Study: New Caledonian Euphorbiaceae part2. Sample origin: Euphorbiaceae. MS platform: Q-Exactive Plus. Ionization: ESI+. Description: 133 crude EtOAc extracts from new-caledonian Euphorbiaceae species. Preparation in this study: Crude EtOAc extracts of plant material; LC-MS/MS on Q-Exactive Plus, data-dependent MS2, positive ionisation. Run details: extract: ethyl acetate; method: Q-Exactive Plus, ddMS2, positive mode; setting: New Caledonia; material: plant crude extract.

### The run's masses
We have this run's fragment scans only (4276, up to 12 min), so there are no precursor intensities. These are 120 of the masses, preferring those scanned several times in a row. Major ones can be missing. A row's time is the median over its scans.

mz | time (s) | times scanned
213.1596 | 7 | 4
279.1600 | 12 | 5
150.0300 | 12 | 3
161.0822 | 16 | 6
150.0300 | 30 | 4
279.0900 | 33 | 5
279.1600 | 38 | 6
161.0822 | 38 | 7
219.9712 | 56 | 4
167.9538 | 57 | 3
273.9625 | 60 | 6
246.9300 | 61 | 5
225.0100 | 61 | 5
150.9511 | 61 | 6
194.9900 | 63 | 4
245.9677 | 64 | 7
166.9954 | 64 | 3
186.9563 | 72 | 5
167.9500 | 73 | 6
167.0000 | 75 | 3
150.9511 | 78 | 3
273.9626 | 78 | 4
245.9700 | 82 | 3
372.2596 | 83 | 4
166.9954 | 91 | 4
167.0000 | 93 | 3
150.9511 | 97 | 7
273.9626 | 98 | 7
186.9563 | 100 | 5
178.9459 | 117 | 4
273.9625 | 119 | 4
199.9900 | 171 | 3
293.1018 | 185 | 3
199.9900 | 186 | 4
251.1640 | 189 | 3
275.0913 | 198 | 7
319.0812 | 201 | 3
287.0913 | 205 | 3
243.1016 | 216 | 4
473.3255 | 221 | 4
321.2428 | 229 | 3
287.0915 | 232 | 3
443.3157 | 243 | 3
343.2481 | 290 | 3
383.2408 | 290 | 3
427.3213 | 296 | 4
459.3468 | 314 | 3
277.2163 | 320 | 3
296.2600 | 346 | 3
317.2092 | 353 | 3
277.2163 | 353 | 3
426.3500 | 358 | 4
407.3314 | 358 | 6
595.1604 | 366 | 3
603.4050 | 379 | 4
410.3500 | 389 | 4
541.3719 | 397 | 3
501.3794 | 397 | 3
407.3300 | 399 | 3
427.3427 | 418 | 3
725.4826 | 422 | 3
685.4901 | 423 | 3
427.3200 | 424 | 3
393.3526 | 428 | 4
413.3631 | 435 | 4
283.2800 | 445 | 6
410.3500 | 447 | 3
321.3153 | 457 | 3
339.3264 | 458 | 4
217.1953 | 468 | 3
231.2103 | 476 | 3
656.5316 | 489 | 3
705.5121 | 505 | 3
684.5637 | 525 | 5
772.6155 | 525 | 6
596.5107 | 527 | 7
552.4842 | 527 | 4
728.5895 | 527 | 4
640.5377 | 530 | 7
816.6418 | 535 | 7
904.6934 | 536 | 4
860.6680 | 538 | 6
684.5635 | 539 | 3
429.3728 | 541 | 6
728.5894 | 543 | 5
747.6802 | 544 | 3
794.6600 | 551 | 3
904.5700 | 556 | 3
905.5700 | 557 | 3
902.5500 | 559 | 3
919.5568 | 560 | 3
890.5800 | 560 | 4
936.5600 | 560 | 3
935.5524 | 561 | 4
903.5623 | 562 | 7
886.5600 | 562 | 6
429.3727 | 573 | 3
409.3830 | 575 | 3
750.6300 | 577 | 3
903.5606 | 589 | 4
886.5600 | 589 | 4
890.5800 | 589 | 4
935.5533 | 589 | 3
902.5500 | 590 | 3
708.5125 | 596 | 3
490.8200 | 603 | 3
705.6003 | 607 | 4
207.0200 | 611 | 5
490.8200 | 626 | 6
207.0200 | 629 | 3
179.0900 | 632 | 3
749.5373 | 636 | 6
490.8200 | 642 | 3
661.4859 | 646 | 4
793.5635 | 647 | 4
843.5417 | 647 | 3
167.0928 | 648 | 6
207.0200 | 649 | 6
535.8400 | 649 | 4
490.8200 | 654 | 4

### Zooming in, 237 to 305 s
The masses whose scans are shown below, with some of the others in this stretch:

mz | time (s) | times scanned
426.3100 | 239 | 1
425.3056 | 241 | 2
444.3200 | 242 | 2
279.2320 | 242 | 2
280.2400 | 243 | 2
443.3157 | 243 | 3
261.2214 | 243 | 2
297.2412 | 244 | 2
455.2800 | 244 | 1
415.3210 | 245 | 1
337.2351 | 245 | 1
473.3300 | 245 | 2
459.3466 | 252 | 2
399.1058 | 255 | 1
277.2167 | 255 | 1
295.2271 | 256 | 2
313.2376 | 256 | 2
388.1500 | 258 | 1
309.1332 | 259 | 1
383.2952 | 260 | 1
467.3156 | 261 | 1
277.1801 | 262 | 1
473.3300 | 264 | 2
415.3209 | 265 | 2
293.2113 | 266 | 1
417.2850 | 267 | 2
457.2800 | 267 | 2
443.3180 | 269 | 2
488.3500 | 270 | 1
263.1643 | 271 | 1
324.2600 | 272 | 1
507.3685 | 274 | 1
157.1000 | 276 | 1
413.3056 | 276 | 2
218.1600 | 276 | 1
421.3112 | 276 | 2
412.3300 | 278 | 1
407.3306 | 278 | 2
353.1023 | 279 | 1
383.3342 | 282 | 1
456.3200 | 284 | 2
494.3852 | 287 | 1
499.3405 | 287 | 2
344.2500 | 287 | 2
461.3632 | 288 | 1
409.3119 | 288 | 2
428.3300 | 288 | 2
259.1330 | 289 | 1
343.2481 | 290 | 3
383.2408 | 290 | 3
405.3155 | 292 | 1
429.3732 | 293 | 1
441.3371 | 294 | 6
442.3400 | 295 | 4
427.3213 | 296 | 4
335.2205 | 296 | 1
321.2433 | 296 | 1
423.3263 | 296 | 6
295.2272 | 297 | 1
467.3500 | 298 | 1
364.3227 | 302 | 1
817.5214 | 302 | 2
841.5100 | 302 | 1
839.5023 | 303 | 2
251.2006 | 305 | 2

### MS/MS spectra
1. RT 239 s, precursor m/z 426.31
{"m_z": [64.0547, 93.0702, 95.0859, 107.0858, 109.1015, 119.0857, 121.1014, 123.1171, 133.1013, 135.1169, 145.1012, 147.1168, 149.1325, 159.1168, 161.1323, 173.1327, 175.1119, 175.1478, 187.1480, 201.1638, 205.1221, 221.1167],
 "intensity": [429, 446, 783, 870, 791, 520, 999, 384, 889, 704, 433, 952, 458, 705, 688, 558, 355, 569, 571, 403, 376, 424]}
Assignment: Ion formula probably C28H41O3+. What was isolated is the M+1 isotope of that ion. Confidence 0.54.

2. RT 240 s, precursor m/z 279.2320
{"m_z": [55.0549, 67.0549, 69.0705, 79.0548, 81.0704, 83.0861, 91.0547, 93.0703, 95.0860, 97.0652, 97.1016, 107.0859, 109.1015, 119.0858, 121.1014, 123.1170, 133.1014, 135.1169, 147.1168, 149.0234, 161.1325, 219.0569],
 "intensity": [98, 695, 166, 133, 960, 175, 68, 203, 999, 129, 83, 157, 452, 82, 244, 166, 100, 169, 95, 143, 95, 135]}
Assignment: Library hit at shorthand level: FA 18:2;O | C18H32O3 | [M+H-H2O]+. The places of the oxygens and of any double bond are not determined.
Peak formulas, by exact mass:
- m/z 119.0858 C9H11+
- m/z 109.1015 C8H13+
- m/z 107.0859 C8H11+
- m/z 97.1016 C7H13+
- m/z 97.0652 C6H9O+
- m/z 95.0860 C7H11+
- m/z 93.0703 C7H9+
- m/z 91.0547 C7H7+
- m/z 83.0861 C6H11+
- m/z 81.0704 C6H9+
- m/z 79.0548 C6H7+
- m/z 69.0705 C5H9+
- m/z 67.0549 C5H7+
- m/z 55.0549 C4H7+

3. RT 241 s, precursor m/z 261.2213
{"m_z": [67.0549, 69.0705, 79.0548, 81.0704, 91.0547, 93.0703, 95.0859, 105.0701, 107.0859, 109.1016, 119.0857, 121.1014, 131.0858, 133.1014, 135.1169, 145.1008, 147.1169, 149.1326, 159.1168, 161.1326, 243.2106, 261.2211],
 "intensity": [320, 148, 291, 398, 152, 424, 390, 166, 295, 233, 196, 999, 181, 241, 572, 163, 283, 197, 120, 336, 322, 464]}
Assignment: C18H30O2, seen as [M+H-H2O]+: FA 18:3. The chain is known only by its carbons and double bonds.
Peak formulas, by exact mass:
- m/z 261.2211 C18H29O+ (precursor)
- m/z 243.2106 C18H27+ (H2O lost)
- m/z 131.0858 C10H11+
- m/z 119.0857 C9H11+
- m/z 109.1016 C8H13+
- m/z 107.0859 C8H11+
- m/z 105.0701 C8H9+
- m/z 95.0859 C7H11+
- m/z 93.0703 C7H9+
- m/z 91.0547 C7H7+
- m/z 81.0704 C6H9+
- m/z 79.0548 C6H7+
- m/z 69.0705 C5H9+
- m/z 67.0549 C5H7+

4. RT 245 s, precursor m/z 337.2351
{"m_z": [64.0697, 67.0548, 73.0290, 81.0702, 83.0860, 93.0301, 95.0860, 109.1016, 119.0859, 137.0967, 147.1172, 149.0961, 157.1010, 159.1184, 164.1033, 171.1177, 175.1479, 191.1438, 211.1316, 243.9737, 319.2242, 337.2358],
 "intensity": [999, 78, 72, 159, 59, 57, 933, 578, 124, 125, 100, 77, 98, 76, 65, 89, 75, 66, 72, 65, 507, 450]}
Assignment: By mass alone: 137.0967 C9H13O+, 119.0859 C9H11+, 109.1016 C8H13+, 95.0860 C7H11+, 83.0860 C6H11+, 81.0702 C6H9+, 73.0290 C3H5O2+, 67.0548 C5H7+.

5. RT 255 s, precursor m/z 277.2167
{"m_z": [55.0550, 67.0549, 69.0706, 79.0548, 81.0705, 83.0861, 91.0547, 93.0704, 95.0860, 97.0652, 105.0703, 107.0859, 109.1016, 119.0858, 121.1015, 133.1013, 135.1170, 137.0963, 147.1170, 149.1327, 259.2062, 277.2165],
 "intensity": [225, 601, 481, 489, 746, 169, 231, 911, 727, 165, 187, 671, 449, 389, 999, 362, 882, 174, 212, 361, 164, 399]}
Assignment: [M+H-H2O]+ of FA 18:3;O, C18H30O3; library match, given at the level the spectrum supports.
Peak formulas, by exact mass:
- m/z 277.2165 C18H29O2+ (precursor)
- m/z 259.2062 C18H27O+ (H2O lost)
- m/z 137.0963 C9H13O+
- m/z 119.0858 C9H11+
- m/z 109.1016 C8H13+
- m/z 107.0859 C8H11+
- m/z 105.0703 C8H9+
- m/z 97.0652 C6H9O+
- m/z 95.0860 C7H11+
- m/z 93.0704 C7H9+
- m/z 91.0547 C7H7+
- m/z 83.0861 C6H11+
- m/z 81.0705 C6H9+
- m/z 79.0548 C6H7+
- m/z 69.0706 C5H9+
- m/z 67.0549 C5H7+
- m/z 55.0550 C4H7+

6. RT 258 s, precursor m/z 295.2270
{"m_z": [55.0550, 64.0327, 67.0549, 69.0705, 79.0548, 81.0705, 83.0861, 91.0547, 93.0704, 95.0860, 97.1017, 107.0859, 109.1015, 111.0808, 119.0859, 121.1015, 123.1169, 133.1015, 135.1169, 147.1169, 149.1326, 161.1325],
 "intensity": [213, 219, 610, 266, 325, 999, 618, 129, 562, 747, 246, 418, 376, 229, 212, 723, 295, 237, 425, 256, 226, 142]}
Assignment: C18H30O3, [M+H]+: FA 18:3;O or an isomer (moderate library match).
Peak formulas, by exact mass:
- m/z 119.0859 C9H11+
- m/z 109.1015 C8H13+
- m/z 107.0859 C8H11+
- m/z 97.1017 C7H13+
- m/z 95.0860 C7H11+
- m/z 93.0704 C7H9+
- m/z 91.0547 C7H7+
- m/z 83.0861 C6H11+
- m/z 81.0705 C6H9+
- m/z 79.0548 C6H7+
- m/z 69.0705 C5H9+
- m/z 67.0549 C5H7+
- m/z 55.0550 C4H7+

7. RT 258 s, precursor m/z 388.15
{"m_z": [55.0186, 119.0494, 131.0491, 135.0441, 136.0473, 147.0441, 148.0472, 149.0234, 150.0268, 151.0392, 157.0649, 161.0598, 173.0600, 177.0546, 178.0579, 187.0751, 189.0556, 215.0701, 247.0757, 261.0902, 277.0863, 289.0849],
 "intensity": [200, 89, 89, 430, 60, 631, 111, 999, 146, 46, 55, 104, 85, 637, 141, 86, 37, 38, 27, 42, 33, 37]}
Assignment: By mass alone: 55.0186 C3H3O+.

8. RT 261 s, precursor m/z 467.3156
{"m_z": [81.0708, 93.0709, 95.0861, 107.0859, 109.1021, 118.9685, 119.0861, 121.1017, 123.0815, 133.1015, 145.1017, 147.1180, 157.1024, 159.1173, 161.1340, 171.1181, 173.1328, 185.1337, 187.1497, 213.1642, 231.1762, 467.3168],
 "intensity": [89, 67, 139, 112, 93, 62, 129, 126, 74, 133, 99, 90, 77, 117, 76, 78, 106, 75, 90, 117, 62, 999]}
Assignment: By mass alone: 119.0861 C9H11+, 109.1021 C8H13+, 107.0859 C8H11+, 95.0861 C7H11+.

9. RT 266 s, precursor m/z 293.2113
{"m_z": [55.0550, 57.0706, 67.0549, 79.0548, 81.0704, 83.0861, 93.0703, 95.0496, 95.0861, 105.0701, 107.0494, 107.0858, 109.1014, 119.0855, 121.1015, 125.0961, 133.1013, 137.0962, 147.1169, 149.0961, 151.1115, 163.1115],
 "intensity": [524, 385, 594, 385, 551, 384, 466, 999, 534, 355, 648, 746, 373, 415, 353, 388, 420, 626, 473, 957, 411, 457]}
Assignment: [M+H-H2O]+ of FA 18:3;O2, C18H30O4; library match, given at the level the spectrum supports. The places of the oxygens and of any double bond are not determined.
Peak formulas, by exact mass:
- m/z 163.1115 C11H15O+
- m/z 149.0961 C10H13O+
- m/z 137.0962 C9H13O+
- m/z 125.0961 C8H13O+
- m/z 119.0855 C9H11+
- m/z 109.1014 C8H13+
- m/z 107.0858 C8H11+
- m/z 107.0494 C7H7O+
- m/z 105.0701 C8H9+
- m/z 95.0861 C7H11+
- m/z 95.0496 C6H7O+
- m/z 93.0703 C7H9+
- m/z 83.0861 C6H11+
- m/z 81.0704 C6H9+
- m/z 79.0548 C6H7+
- m/z 67.0549 C5H7+
- m/z 55.0550 C4H7+

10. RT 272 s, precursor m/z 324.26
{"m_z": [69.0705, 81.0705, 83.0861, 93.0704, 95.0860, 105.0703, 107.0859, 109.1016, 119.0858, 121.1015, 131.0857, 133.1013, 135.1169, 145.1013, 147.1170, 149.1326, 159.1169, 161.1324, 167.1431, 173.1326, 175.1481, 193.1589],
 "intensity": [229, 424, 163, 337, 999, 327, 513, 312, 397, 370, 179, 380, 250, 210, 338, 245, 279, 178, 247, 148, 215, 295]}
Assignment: By mass alone: 119.0858 C9H11+, 109.1016 C8H13+, 107.0859 C8H11+, 105.0703 C8H9+, 95.0860 C7H11+, 93.0704 C7H9+, 83.0861 C6H11+, 81.0705 C6H9+, 69.0705 C5H9+.

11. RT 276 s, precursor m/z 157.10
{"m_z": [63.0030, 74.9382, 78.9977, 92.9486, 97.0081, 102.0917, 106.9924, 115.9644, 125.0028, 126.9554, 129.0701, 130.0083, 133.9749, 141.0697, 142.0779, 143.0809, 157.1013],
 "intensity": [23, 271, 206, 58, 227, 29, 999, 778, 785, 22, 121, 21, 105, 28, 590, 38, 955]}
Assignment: By mass alone: 129.0701 C10H9+.

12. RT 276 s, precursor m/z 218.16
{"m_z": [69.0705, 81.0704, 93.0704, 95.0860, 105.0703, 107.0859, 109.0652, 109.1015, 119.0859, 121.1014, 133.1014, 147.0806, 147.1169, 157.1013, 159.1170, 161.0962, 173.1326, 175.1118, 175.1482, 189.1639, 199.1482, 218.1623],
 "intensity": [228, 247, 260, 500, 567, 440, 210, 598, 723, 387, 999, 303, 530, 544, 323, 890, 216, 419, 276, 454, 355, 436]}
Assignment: Unknown.

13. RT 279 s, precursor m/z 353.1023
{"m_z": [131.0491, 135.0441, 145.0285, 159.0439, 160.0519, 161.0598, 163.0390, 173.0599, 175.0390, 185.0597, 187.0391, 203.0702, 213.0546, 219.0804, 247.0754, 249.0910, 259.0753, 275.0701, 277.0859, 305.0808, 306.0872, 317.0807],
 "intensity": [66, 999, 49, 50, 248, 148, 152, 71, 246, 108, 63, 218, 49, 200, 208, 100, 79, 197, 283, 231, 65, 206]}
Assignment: Level 3: C20H16O6 | [M+H]+ | Savinin or isomer | O=C1OCC(Cc2ccc3c(c2)OCO3)C1=Cc1ccc2c(c1)OCO2.
Peak formulas, by exact mass:
- m/z 317.0807 C20H13O4+ (2 H2O lost)
- m/z 305.0808 C19H13O4+ (CH4O2 lost)
- m/z 277.0859 C18H13O3+ (C2H4O3 lost)
- m/z 275.0701 C18H11O3+ (C2H6O3 lost)
- m/z 259.0753 C18H11O2+ (C2H6O4 lost)
- m/z 249.0910 C17H13O2+
- m/z 247.0754 C17H11O2+
- m/z 219.0804 C16H11O+
- m/z 185.0597 C12H9O2+
- m/z 175.0390 C10H7O3+
- m/z 173.0599 C11H9O2+
- m/z 163.0390 C9H7O3+
- m/z 161.0598 C10H9O2+
- m/z 160.0519 C10H8O2+•
- m/z 159.0439 C10H7O2+
- m/z 145.0285 C9H5O2+
- m/z 135.0441 C8H7O2+
- m/z 131.0491 C9H7O+

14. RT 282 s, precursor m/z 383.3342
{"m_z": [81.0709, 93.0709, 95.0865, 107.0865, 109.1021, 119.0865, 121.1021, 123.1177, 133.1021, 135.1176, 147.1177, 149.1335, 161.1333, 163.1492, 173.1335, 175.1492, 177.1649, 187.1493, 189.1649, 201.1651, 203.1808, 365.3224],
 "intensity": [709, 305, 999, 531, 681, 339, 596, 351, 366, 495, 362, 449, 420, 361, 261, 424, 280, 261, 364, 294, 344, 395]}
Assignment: By mass alone: 119.0865 C9H11+, 109.1021 C8H13+, 107.0865 C8H11+.

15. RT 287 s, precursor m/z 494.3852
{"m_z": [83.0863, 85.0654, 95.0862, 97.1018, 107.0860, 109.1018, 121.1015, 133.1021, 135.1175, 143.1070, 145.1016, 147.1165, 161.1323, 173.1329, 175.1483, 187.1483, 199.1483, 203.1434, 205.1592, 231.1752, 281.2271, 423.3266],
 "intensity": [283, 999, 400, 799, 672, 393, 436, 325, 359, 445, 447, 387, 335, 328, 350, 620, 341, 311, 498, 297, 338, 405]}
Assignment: By mass alone: 143.1070 C8H15O2+, 109.1018 C8H13+, 107.0860 C8H11+, 97.1018 C7H13+, 95.0862 C7H11+, 85.0654 C5H9O+, 83.0863 C6H11+.

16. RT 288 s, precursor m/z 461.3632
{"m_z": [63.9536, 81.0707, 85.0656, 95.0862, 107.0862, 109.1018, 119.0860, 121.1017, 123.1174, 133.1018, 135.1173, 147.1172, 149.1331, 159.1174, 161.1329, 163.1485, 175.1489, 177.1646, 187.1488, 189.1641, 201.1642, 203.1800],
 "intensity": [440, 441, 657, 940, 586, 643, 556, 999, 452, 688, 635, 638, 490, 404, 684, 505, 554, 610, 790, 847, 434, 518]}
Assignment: By mass alone: 119.0860 C9H11+, 109.1018 C8H13+, 107.0862 C8H11+, 95.0862 C7H11+, 85.0656 C5H9O+, 81.0707 C6H9+.

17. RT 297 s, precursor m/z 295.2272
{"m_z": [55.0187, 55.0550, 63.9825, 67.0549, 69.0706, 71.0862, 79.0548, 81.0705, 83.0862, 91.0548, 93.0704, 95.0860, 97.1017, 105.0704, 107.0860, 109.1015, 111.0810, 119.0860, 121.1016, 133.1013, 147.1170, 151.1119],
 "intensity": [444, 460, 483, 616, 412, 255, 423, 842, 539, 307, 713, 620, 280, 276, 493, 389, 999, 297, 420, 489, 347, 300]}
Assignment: Formula C18H30O3 ([M+H]+), rings plus double bonds: 4. No structure assigned.
Peak formulas, by exact mass:
- m/z 151.1119 C10H15O+
- m/z 119.0860 C9H11+
- m/z 111.0810 C7H11O+
- m/z 109.1015 C8H13+
- m/z 107.0860 C8H11+
- m/z 105.0704 C8H9+
- m/z 97.1017 C7H13+
- m/z 95.0860 C7H11+
- m/z 93.0704 C7H9+
- m/z 91.0548 C7H7+
- m/z 83.0862 C6H11+
- m/z 81.0705 C6H9+
- m/z 79.0548 C6H7+
- m/z 71.0862 C5H11+
- m/z 69.0706 C5H9+
- m/z 67.0549 C5H7+
- m/z 55.0550 C4H7+
- m/z 55.0187 C3H3O+

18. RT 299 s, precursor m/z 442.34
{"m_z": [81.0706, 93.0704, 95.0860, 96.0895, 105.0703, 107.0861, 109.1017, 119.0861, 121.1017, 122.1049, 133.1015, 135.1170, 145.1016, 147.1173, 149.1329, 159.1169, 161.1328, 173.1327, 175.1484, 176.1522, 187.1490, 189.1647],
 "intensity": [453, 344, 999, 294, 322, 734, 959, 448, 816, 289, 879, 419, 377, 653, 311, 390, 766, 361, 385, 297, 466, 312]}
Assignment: Composition C29H45O3+; not identified further. What was isolated is the M+1 isotope of that ion. Confidence 0.97.

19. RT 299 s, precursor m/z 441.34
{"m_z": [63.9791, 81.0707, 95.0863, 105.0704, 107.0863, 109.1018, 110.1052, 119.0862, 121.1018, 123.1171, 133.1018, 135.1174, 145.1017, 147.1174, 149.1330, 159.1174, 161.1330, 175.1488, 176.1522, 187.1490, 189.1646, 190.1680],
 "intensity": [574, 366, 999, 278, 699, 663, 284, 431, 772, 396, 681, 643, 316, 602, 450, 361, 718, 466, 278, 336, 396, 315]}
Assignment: By mass alone: 119.0862 C9H11+, 109.1018 C8H13+, 107.0863 C8H11+, 105.0704 C8H9+, 95.0863 C7H11+, 81.0707 C6H9+.

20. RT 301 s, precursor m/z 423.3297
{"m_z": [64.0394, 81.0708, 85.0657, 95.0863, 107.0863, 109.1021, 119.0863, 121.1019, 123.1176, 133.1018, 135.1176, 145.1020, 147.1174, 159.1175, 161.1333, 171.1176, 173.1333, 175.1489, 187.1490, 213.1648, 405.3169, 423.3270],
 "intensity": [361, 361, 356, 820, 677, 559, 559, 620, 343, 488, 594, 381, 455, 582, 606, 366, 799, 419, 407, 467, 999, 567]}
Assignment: By mass alone: 171.1176 C13H15+, 119.0863 C9H11+, 109.1021 C8H13+, 107.0863 C8H11+, 95.0863 C7H11+, 85.0657 C5H9O+.

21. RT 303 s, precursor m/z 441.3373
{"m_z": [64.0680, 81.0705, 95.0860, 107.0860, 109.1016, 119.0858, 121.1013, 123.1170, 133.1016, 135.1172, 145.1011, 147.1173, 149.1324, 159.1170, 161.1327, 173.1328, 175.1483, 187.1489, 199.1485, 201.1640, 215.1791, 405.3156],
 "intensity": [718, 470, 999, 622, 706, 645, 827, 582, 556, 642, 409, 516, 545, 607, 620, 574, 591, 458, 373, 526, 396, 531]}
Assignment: By mass alone: 119.0858 C9H11+, 109.1016 C8H13+, 107.0860 C8H11+, 95.0860 C7H11+, 81.0705 C6H9+.

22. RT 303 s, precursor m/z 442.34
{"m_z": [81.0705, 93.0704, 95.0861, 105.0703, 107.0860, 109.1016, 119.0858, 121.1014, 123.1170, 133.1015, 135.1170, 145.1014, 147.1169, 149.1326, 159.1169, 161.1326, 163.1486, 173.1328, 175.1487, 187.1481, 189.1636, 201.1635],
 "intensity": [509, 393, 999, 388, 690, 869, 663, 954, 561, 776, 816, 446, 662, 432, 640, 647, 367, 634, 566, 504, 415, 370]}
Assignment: Composition C29H45O3+; not identified further. What was isolated is the M+1 isotope of that ion. Confidence 0.92.

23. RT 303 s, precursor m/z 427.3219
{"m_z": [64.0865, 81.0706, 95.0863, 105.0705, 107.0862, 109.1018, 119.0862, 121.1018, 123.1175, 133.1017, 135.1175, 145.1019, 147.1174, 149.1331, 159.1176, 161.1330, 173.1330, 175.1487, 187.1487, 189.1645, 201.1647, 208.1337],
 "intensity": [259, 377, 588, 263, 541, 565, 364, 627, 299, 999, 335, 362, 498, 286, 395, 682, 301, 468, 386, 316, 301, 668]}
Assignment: By mass alone: 119.0862 C9H11+, 109.1018 C8H13+, 107.0862 C8H11+, 105.0705 C8H9+, 95.0863 C7H11+, 81.0706 C6H9+.

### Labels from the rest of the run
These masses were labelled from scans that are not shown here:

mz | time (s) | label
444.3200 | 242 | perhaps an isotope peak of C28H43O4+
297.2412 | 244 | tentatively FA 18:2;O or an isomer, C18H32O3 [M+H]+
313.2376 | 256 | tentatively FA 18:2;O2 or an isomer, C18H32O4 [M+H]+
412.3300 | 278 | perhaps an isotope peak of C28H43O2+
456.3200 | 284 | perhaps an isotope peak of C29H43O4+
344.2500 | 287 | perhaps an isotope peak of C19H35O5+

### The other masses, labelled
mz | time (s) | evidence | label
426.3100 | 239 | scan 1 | perhaps an isotope peak of C28H41O3+
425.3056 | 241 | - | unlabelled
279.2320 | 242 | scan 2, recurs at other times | putatively FA 18:2;O, C18H32O3 [M+H-H2O]+ (perhaps background, or a peak's tail)
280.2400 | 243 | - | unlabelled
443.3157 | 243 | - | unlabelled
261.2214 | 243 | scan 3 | putatively FA 18:3, C18H30O2 [M+H-H2O]+
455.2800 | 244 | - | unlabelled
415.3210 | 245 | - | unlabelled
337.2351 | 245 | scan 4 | unlabelled
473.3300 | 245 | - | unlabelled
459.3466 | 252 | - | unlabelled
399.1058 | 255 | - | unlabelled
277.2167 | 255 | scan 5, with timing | putatively FA 18:3;O, C18H30O3 [M+H-H2O]+, though it may just be [M+H-2H2O]+ of the molecule that gives 313.2376 (tentatively FA 18:2;O2 or an isomer)
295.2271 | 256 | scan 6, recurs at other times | tentatively FA 18:3;O or an isomer, C18H30O3 [M+H]+ (perhaps background, or a peak's tail)
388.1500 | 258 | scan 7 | unlabelled
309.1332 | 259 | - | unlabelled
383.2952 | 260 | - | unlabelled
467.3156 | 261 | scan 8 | unlabelled
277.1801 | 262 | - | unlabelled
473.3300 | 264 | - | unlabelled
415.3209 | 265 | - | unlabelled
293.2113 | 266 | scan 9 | putatively FA 18:3;O2, C18H30O4 [M+H-H2O]+
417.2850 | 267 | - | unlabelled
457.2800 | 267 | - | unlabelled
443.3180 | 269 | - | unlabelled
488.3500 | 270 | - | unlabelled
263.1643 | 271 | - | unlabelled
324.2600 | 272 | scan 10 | unlabelled
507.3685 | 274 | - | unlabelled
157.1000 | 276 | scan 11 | unlabelled
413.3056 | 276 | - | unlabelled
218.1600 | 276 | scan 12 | unlabelled
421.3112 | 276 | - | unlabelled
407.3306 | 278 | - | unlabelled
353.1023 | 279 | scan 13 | tentatively Savinin or an isomer, C20H16O6 [M+H]+
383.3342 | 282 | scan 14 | unlabelled
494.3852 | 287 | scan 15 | unlabelled
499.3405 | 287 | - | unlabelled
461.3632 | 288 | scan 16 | unlabelled
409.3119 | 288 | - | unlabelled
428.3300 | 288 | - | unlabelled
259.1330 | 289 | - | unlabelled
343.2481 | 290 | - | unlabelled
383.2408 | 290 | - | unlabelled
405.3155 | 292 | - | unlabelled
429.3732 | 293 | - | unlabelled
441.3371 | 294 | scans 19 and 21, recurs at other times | unlabelled (perhaps background, or a peak's tail)
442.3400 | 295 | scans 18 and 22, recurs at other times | perhaps an isotope peak of C29H45O3+ (perhaps background, or a peak's tail)
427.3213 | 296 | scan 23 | unlabelled
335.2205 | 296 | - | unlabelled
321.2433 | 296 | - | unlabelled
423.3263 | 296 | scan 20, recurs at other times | unlabelled (perhaps background, or a peak's tail)
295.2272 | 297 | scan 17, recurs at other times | probably C18H30O3 [M+H]+ (perhaps background, or a peak's tail)
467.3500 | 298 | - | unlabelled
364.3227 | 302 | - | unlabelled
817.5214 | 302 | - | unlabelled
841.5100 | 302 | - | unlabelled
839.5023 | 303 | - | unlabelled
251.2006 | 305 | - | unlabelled